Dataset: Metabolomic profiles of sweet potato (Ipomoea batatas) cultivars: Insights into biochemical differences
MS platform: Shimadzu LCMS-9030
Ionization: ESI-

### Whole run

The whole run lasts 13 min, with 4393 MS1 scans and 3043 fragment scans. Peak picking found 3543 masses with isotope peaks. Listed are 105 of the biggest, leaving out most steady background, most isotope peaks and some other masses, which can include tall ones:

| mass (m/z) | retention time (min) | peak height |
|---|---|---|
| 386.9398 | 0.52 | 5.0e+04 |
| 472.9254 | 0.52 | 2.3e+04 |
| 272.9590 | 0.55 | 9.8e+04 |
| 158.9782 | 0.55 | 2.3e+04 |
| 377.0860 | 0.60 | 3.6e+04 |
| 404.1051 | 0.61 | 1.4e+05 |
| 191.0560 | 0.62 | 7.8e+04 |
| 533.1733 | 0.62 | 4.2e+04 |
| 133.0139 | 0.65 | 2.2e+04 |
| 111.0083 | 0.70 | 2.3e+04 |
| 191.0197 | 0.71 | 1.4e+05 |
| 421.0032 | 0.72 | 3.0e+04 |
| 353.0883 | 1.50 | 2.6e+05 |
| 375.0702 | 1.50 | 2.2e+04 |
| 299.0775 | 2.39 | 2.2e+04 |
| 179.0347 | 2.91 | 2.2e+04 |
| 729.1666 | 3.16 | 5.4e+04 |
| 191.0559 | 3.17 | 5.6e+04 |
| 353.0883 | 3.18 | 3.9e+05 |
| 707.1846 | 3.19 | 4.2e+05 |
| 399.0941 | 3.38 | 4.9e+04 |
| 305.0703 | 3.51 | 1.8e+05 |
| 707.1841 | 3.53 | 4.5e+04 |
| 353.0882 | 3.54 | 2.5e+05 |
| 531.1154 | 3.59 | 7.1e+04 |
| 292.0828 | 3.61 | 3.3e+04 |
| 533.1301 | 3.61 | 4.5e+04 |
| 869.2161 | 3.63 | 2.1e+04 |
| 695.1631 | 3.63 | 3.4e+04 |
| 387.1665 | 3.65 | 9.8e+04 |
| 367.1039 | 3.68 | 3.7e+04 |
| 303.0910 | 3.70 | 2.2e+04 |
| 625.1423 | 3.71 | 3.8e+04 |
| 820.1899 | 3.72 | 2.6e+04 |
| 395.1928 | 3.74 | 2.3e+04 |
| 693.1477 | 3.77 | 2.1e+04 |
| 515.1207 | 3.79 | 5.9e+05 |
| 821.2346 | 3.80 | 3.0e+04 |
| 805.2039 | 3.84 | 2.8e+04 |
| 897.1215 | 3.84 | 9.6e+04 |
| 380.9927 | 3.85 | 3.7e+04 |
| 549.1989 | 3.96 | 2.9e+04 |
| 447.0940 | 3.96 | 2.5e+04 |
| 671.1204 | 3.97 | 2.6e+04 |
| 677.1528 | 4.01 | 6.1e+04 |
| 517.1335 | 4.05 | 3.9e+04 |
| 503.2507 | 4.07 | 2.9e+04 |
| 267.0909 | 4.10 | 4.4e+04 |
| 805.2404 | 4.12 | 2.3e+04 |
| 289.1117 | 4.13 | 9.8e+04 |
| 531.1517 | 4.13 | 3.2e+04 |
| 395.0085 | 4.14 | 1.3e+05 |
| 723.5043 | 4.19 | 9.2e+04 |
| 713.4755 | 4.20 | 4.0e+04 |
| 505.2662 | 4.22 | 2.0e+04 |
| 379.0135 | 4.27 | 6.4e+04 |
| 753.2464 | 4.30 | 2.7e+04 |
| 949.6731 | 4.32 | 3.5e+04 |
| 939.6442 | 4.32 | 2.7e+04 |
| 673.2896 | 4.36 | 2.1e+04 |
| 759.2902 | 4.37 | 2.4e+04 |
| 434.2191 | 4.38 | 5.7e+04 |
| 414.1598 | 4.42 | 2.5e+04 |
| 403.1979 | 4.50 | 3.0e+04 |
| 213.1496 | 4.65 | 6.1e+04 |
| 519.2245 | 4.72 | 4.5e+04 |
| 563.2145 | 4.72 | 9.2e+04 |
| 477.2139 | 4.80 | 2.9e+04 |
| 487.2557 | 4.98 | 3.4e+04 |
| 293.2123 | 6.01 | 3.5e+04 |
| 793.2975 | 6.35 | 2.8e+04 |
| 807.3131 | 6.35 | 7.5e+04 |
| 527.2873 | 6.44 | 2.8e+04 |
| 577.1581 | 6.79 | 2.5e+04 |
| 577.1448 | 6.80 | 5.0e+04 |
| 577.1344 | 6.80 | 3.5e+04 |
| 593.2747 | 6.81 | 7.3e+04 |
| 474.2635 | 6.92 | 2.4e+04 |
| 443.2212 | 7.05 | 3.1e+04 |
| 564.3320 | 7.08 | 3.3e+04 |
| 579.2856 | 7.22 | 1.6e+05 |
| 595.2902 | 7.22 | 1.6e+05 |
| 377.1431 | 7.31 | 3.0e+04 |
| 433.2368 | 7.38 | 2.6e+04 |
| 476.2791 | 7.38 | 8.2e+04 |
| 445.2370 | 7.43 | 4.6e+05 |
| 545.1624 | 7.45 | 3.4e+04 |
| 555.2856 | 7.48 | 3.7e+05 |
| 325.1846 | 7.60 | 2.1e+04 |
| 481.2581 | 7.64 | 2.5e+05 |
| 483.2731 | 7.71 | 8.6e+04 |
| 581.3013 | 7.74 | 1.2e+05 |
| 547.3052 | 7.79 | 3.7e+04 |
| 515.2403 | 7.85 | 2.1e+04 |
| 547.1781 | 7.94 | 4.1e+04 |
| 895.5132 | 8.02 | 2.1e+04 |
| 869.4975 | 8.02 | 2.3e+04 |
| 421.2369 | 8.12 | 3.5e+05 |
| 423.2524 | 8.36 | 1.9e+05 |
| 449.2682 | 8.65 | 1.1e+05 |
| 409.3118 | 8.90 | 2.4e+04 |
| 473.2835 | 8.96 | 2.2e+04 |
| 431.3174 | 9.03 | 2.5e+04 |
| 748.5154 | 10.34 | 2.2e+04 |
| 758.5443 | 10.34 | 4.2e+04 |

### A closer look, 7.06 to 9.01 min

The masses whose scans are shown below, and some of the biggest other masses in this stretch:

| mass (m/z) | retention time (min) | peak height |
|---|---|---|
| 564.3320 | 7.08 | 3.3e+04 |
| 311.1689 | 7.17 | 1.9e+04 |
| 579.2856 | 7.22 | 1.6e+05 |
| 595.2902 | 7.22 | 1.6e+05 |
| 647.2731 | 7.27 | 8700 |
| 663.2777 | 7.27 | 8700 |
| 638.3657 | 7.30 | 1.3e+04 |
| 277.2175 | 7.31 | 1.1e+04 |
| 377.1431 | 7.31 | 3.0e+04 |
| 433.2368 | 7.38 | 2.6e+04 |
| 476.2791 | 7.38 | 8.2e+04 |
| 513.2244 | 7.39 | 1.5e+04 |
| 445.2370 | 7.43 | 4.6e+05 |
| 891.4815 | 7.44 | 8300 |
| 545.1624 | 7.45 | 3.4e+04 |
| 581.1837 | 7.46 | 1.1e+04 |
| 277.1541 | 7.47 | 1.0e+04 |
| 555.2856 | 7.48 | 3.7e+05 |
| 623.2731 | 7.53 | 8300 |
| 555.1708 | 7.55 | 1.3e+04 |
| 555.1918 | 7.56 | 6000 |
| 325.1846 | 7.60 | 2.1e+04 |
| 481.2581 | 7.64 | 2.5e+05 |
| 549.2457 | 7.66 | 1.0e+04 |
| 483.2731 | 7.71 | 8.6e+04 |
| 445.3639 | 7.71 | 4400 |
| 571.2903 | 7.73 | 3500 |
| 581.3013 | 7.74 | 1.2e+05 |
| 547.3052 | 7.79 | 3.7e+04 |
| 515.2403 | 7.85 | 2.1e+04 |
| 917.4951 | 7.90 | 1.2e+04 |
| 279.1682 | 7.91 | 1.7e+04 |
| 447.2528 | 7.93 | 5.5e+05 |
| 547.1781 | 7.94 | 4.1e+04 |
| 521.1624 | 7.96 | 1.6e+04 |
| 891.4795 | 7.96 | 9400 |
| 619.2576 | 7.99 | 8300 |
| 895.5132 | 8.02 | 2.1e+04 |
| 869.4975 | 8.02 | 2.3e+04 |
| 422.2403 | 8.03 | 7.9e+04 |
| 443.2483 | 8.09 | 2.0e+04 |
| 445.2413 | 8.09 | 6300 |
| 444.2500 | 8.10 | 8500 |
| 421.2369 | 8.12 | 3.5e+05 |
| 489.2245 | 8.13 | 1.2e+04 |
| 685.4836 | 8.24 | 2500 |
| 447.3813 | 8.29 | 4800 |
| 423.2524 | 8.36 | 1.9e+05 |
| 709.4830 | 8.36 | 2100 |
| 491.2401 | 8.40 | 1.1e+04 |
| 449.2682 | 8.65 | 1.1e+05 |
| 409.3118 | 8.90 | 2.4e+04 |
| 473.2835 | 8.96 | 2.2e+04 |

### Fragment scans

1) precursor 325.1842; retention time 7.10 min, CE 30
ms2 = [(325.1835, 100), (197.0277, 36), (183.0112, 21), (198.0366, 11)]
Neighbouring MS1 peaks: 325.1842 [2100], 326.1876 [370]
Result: C18H29O3S-; most likely C18H30O3S as [M-H]-. No structure assigned.
Fragment ions:
183.0112 = C8H7O3S-
197.0277 = C9H9O3S-
325.1835 = C18H29O3S- precursor
Structure candidates for C18H30O3S [M-H]-, most likely first:
4-dodecan-3-ylbenzenesulfonic acid, CCCCCCCCCC(CC)c1ccc(S(=O)(=O)O)cc1, p=28%
not listed, p=72%

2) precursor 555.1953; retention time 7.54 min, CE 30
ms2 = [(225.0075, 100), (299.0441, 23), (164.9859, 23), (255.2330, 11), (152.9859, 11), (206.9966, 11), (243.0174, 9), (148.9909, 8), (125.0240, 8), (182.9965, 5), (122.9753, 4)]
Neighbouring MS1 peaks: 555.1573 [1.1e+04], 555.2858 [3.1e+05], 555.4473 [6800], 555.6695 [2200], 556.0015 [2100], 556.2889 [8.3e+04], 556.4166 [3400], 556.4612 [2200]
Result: Candidate ion formulas, none certain: C25H36N2O8PS-, score 0.23. The spectrum may be mixed.

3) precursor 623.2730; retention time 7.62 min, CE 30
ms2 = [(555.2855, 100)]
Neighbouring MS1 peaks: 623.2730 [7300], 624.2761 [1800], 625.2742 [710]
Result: The ion is C26H48NaO13S-. Another ion of the same compound would help confirm this.
Fragment ions:
555.2855 = C25H47O11S- (loss of CHNaO2)

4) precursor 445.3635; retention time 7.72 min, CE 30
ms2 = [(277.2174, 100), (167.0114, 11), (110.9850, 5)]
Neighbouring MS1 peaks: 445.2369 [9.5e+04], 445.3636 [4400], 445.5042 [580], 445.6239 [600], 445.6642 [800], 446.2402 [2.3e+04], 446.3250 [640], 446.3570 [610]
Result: Candidate ion formulas, none certain: C24H49N2O5-, score 0.17. The spectrum may be mixed.

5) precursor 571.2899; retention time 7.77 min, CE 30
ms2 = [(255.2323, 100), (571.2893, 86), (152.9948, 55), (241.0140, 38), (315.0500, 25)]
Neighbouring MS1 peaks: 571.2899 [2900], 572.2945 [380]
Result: The ion is C25H48O12P-.
Fragment ions:
152.9948 = C3H6O5P-
255.2323 = C16H31O2-
571.2893 = C25H48O12P- precursor

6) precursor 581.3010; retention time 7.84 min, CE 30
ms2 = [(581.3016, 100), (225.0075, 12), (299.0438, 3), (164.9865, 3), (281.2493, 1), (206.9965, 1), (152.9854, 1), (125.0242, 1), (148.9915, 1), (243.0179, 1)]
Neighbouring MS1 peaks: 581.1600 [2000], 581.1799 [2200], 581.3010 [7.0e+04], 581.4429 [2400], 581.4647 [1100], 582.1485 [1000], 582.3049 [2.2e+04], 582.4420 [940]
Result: The ion is C27H49O11S-. Likely class: Glycerolipids.
Fragment ions:
125.0242 = C6H5O3-
148.9915 = C4H5O4S-
152.9854 = C3H5O5S-
164.9865 = C4H5O5S-
206.9965 = C6H7O6S-
225.0075 = C6H9O7S-
243.0179 = C6H11O8S-
281.2493 = C18H33O2-
299.0438 = C9H15O9S-
581.3016 = C27H49O11S- precursor

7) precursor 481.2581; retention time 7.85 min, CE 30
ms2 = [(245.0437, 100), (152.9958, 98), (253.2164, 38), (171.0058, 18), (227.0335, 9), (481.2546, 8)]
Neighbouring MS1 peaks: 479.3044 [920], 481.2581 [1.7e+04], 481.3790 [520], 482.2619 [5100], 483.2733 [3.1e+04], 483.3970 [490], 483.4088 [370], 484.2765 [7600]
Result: Level 3: LPG 16:1 | C22H43O9P | [M-H]-.
Fragment ions:
152.9958 = C3H6O5P-
171.0058 = C3H8O6P-
245.0437 = C6H14O8P-
253.2164 = C16H29O2-
481.2546 = C22H42O9P- precursor

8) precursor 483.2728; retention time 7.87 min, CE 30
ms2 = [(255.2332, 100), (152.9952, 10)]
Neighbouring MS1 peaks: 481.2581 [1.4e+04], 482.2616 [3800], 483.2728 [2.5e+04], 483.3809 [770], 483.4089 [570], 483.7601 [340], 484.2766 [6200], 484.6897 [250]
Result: lysophosphatidylglycerol; LPG 16:0; C22H45O9P; [M-H]-.
Fragment ions:
152.9952 = C3H6O5P-
255.2332 = C16H31O2-

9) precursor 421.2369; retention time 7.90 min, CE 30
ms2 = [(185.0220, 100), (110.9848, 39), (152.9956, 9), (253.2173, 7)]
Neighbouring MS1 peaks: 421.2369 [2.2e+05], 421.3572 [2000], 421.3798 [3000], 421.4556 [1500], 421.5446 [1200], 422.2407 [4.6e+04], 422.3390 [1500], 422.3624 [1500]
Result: C20H38O7P-; most likely C20H39O7P as [M-H]-. No structure assigned.
Fragment ions:
110.9848 = CH4O4P-
152.9956 = C3H6O5P-
185.0220 = C4H10O6P-
253.2173 = C16H29O2-
Structure candidates for C20H39O7P [M-H]-, most likely first:
CCCCCCC=CCCCCCCCC(=O)OCC(O)COP(=O)(O)OC (in silico), p=17%
not listed, p=83%

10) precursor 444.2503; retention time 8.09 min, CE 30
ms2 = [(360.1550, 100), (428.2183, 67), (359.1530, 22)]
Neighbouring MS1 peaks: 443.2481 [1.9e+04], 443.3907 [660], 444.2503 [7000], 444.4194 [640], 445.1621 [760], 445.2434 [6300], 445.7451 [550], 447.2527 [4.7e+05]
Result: Candidate ion formulas, none certain: C24H34N3O5-, score 0.17.

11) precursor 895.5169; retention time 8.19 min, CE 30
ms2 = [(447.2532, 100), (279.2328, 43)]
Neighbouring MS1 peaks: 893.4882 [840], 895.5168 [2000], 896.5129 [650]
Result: Ion formula probably C44H81O14P2-.
Fragment ions:
279.2328 = C18H31O2-
447.2532 = C29H35O4-

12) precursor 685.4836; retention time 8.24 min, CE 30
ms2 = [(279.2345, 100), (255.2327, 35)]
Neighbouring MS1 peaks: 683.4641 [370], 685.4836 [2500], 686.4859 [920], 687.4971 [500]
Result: The ion is C38H70O8P-. A better scan would help confirm this.

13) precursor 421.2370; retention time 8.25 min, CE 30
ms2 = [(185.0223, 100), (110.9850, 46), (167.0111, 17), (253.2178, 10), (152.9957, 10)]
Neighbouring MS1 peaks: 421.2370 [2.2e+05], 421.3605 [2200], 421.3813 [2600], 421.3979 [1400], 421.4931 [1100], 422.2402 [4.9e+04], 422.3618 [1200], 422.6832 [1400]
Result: C20H38O7P-; most likely C20H39O7P as [M-H]-. No structure assigned.
Fragment ions:
110.9850 = CH4O4P-
152.9957 = C3H6O5P-
167.0111 = C4H8O5P-
185.0223 = C4H10O6P-
253.2178 = C16H29O2-
Structure candidates for C20H39O7P [M-H]-, most likely first:
CCCCCCC=CCCCCCCCC(=O)OCC(O)COP(=O)(O)OC (in silico), p=17%
not listed, p=83%

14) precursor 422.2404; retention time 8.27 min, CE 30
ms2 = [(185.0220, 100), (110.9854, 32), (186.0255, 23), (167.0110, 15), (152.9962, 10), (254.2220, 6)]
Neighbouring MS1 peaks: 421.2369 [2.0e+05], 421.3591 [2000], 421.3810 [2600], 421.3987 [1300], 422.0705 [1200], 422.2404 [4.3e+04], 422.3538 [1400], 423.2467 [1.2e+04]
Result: C20H38O7P-; most likely C20H39O7P as [M-H]-. No structure assigned. Likely class: Glycerophospholipids. The selected precursor is its M+1 isotope peak.

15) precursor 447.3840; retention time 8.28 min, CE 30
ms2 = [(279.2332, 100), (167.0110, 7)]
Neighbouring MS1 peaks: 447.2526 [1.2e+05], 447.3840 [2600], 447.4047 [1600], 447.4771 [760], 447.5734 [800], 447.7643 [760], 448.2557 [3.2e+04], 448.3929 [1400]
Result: Candidate ion formulas, none certain: C29H51O3-, score 0.52. Top candidate: [M-H]- of C29H52O3. The spectrum may be mixed.

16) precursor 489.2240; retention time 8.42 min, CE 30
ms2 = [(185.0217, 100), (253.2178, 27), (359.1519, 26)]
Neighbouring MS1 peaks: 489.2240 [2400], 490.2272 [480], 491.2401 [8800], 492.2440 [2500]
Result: This mass peaks at the same time as that of scan 9, and together they fit one molecule, C20H39O7P, as [M-H]- there and [M-H+HCOONa]- here. The ion is then C21H39NaO9P-.
Fragment ions:
253.2178 = C16H29O2-

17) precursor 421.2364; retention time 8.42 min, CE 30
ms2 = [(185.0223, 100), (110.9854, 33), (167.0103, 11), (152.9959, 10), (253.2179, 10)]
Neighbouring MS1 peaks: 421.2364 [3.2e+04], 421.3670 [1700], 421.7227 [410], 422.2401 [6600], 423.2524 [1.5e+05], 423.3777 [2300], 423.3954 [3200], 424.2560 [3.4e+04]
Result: C20H38O7P-; most likely C20H39O7P as [M-H]-. No structure assigned. Likely class: Glycerophospholipids.
Fragment ions:
110.9854 = CH4O4P-
152.9959 = C3H6O5P-
167.0103 = C4H8O5P-
185.0223 = C4H10O6P-
253.2179 = C16H29O2-
Structure candidates for C20H39O7P [M-H]-, most likely first:
CCCCCCC=CCCCCCCCC(=O)OCC(O)COP(=O)(O)OC (in silico), p=17%
not listed, p=83%

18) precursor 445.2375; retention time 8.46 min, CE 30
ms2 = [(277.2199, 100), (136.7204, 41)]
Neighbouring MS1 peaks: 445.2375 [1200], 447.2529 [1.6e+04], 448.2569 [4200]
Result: The ion is C22H38O7P-. A better scan would help confirm this.

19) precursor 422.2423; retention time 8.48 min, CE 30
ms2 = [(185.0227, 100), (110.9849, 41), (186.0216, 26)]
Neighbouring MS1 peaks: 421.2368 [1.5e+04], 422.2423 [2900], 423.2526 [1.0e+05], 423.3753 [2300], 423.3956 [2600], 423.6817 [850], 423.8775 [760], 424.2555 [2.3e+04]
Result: Ion formula probably C20H38O7P-. The selected precursor is its M+1 isotope peak.

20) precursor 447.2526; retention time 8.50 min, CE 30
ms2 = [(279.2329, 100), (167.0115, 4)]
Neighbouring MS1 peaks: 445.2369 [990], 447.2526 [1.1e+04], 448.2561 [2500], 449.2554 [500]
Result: Tentatively CCCCCC=CCC=CCCCCCCCC(=O)OCC(O)COP(=O)(O)OC or a related isomer (C22H41O7P, [M-H]-).
Fragment ions:
167.0115 = C4H8O5P-
279.2329 = C18H31O2-

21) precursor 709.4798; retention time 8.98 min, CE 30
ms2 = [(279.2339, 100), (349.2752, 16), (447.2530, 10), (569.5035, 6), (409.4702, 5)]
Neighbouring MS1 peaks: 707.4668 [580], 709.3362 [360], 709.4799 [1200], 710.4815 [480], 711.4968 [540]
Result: C40H70O8P-; most likely C40H71O8P as [M-H]-. No structure assigned.
Fragment ions:
279.2339 = C18H31O2-
349.2752 = C22H37O3-
447.2530 = C22H40O7P-
Structure candidates for C40H71O8P [M-H]-, most likely first:
CCCCCC=CCC=CCCCCCCCC(=O)OCC(COP(=O)(O)OC)OC(=O)CCCCCCCC=CCC=CCCCCC, p=14%
CCCCC=CCC=CCCCCCCCC(=O)OCC(COP(=O)(O)OCC)OC(=O)CCCCCCCC=CCC=CCCCCC, p=6%
not listed, p=80%

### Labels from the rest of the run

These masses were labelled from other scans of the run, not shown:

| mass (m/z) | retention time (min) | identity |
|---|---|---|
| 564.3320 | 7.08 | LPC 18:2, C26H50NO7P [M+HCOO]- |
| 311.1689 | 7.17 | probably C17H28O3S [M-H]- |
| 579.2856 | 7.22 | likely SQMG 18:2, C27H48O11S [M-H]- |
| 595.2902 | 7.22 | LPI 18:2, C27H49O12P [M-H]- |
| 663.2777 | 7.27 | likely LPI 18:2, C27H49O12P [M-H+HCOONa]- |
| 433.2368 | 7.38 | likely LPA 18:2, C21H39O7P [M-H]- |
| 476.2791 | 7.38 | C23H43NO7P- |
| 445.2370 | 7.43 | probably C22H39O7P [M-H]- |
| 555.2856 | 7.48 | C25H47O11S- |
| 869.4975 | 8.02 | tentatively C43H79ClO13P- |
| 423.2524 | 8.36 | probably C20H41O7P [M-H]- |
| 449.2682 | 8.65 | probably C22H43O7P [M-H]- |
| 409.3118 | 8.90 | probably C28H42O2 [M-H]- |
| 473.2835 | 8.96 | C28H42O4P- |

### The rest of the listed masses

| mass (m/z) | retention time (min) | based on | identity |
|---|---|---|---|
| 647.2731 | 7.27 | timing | probably [M-H+HCOONa]- of the molecule that gives 579.2856 (likely SQMG 18:2) |
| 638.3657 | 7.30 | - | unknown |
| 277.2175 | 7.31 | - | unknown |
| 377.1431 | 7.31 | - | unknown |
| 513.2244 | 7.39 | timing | probably [M-H+HCOONa]- of the molecule that gives 445.2370 (C22H39O7P) |
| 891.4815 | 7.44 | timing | probably [2M-H]- of the molecule that gives 445.2370 (C22H39O7P) |
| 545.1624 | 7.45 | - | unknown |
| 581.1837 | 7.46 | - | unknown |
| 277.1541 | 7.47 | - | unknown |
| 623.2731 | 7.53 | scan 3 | probably C26H48NaO13S- |
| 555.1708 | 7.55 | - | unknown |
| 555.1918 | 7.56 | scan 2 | unknown |
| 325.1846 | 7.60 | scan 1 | probably C18H30O3S [M-H]- |
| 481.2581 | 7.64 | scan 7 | LPG 16:1, C22H43O9P [M-H]- |
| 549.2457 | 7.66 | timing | probably [M-H+HCOONa]- of the molecule that gives 481.2581 (LPG 16:1) |
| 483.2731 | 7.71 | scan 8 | LPG 16:0, C22H45O9P [M-H]- |
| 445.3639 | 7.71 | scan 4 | unknown |
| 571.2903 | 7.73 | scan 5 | C25H48O12P- |
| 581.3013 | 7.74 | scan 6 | C27H49O11S- |
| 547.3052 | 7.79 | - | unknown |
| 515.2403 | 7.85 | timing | probably [M-H+HCOONa]- of the molecule that gives 447.2528 (tentatively CCCCCC=CCC=CCCCCCCCC(=O)OCC(O)COP(=O)(O)OC or an isomer) |
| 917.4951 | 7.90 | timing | probably [2M+Na-2H]- of the molecule that gives 447.2528 (tentatively CCCCCC=CCC=CCCCCCCCC(=O)OCC(O)COP(=O)(O)OC or an isomer) |
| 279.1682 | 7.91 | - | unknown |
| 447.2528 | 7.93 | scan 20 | tentatively CCCCCC=CCC=CCCCCCCCC(=O)OCC(O)COP(=O)(O)OC or an isomer, C22H41O7P [M-H]- |
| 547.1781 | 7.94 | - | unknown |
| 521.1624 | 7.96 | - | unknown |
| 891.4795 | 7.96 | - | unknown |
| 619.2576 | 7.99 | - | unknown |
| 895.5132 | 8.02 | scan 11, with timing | probably [2M-H]- of the molecule that gives 447.2528 (tentatively CCCCCC=CCC=CCCCCCCCC(=O)OCC(O)COP(=O)(O)OC or an isomer) |
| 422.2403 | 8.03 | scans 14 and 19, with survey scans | probably an isotope peak of 421.2369 |
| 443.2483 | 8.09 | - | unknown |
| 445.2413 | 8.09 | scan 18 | probably C22H38O7P- |
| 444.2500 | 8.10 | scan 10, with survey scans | probably an isotope peak of 443.2483 |
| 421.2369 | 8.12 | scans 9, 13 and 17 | probably C20H39O7P [M-H]- |
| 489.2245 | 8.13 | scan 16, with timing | probably [M-H+HCOONa]- of the molecule that gives 421.2369 (C20H39O7P) |
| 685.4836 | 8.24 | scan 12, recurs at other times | probably C38H70O8P- (perhaps background, or a peak's tail) |
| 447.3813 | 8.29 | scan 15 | unknown |
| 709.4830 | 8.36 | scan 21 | probably C40H71O8P [M-H]- |
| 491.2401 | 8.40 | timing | probably [M-H+HCOONa]- of the molecule that gives 423.2524 (C20H41O7P) |

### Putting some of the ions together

- At 7.22 min, 2 masses probably come from one molecule, likely SQMG 18:2 (C27H48O11S): 579.2856 [M-H]- and 647.2731 [M-H+HCOONa]-.
- At 7.43 min, 3 masses probably come from one molecule, C22H39O7P: 445.2370 [M-H]-, 513.2244 [M-H+HCOONa]- and 891.4815 [2M-H]-.
- At 7.64 min, 2 masses probably come from one molecule, LPG 16:1 (C22H43O9P): 481.2581 [M-H]- and 549.2457 [M-H+HCOONa]-.
- At 7.93 min, 4 masses probably come from one molecule, tentatively CCCCCC=CCC=CCCCCCCCC(=O)OCC(O)COP(=O)(O)OC or an isomer (C22H41O7P): 447.2528 [M-H]-, 515.2403 [M-H+HCOONa]-, 895.5132 [2M-H]- and 917.4951 [2M+Na-2H]-.
- At 8.12 min, 2 masses probably come from one molecule, C20H39O7P: 421.2369 [M-H]- and 489.2245 [M-H+HCOONa]-.
- At 8.36 min, 2 masses probably come from one molecule, C20H41O7P: 423.2524 [M-H]- and 491.2401 [M-H+HCOONa]-.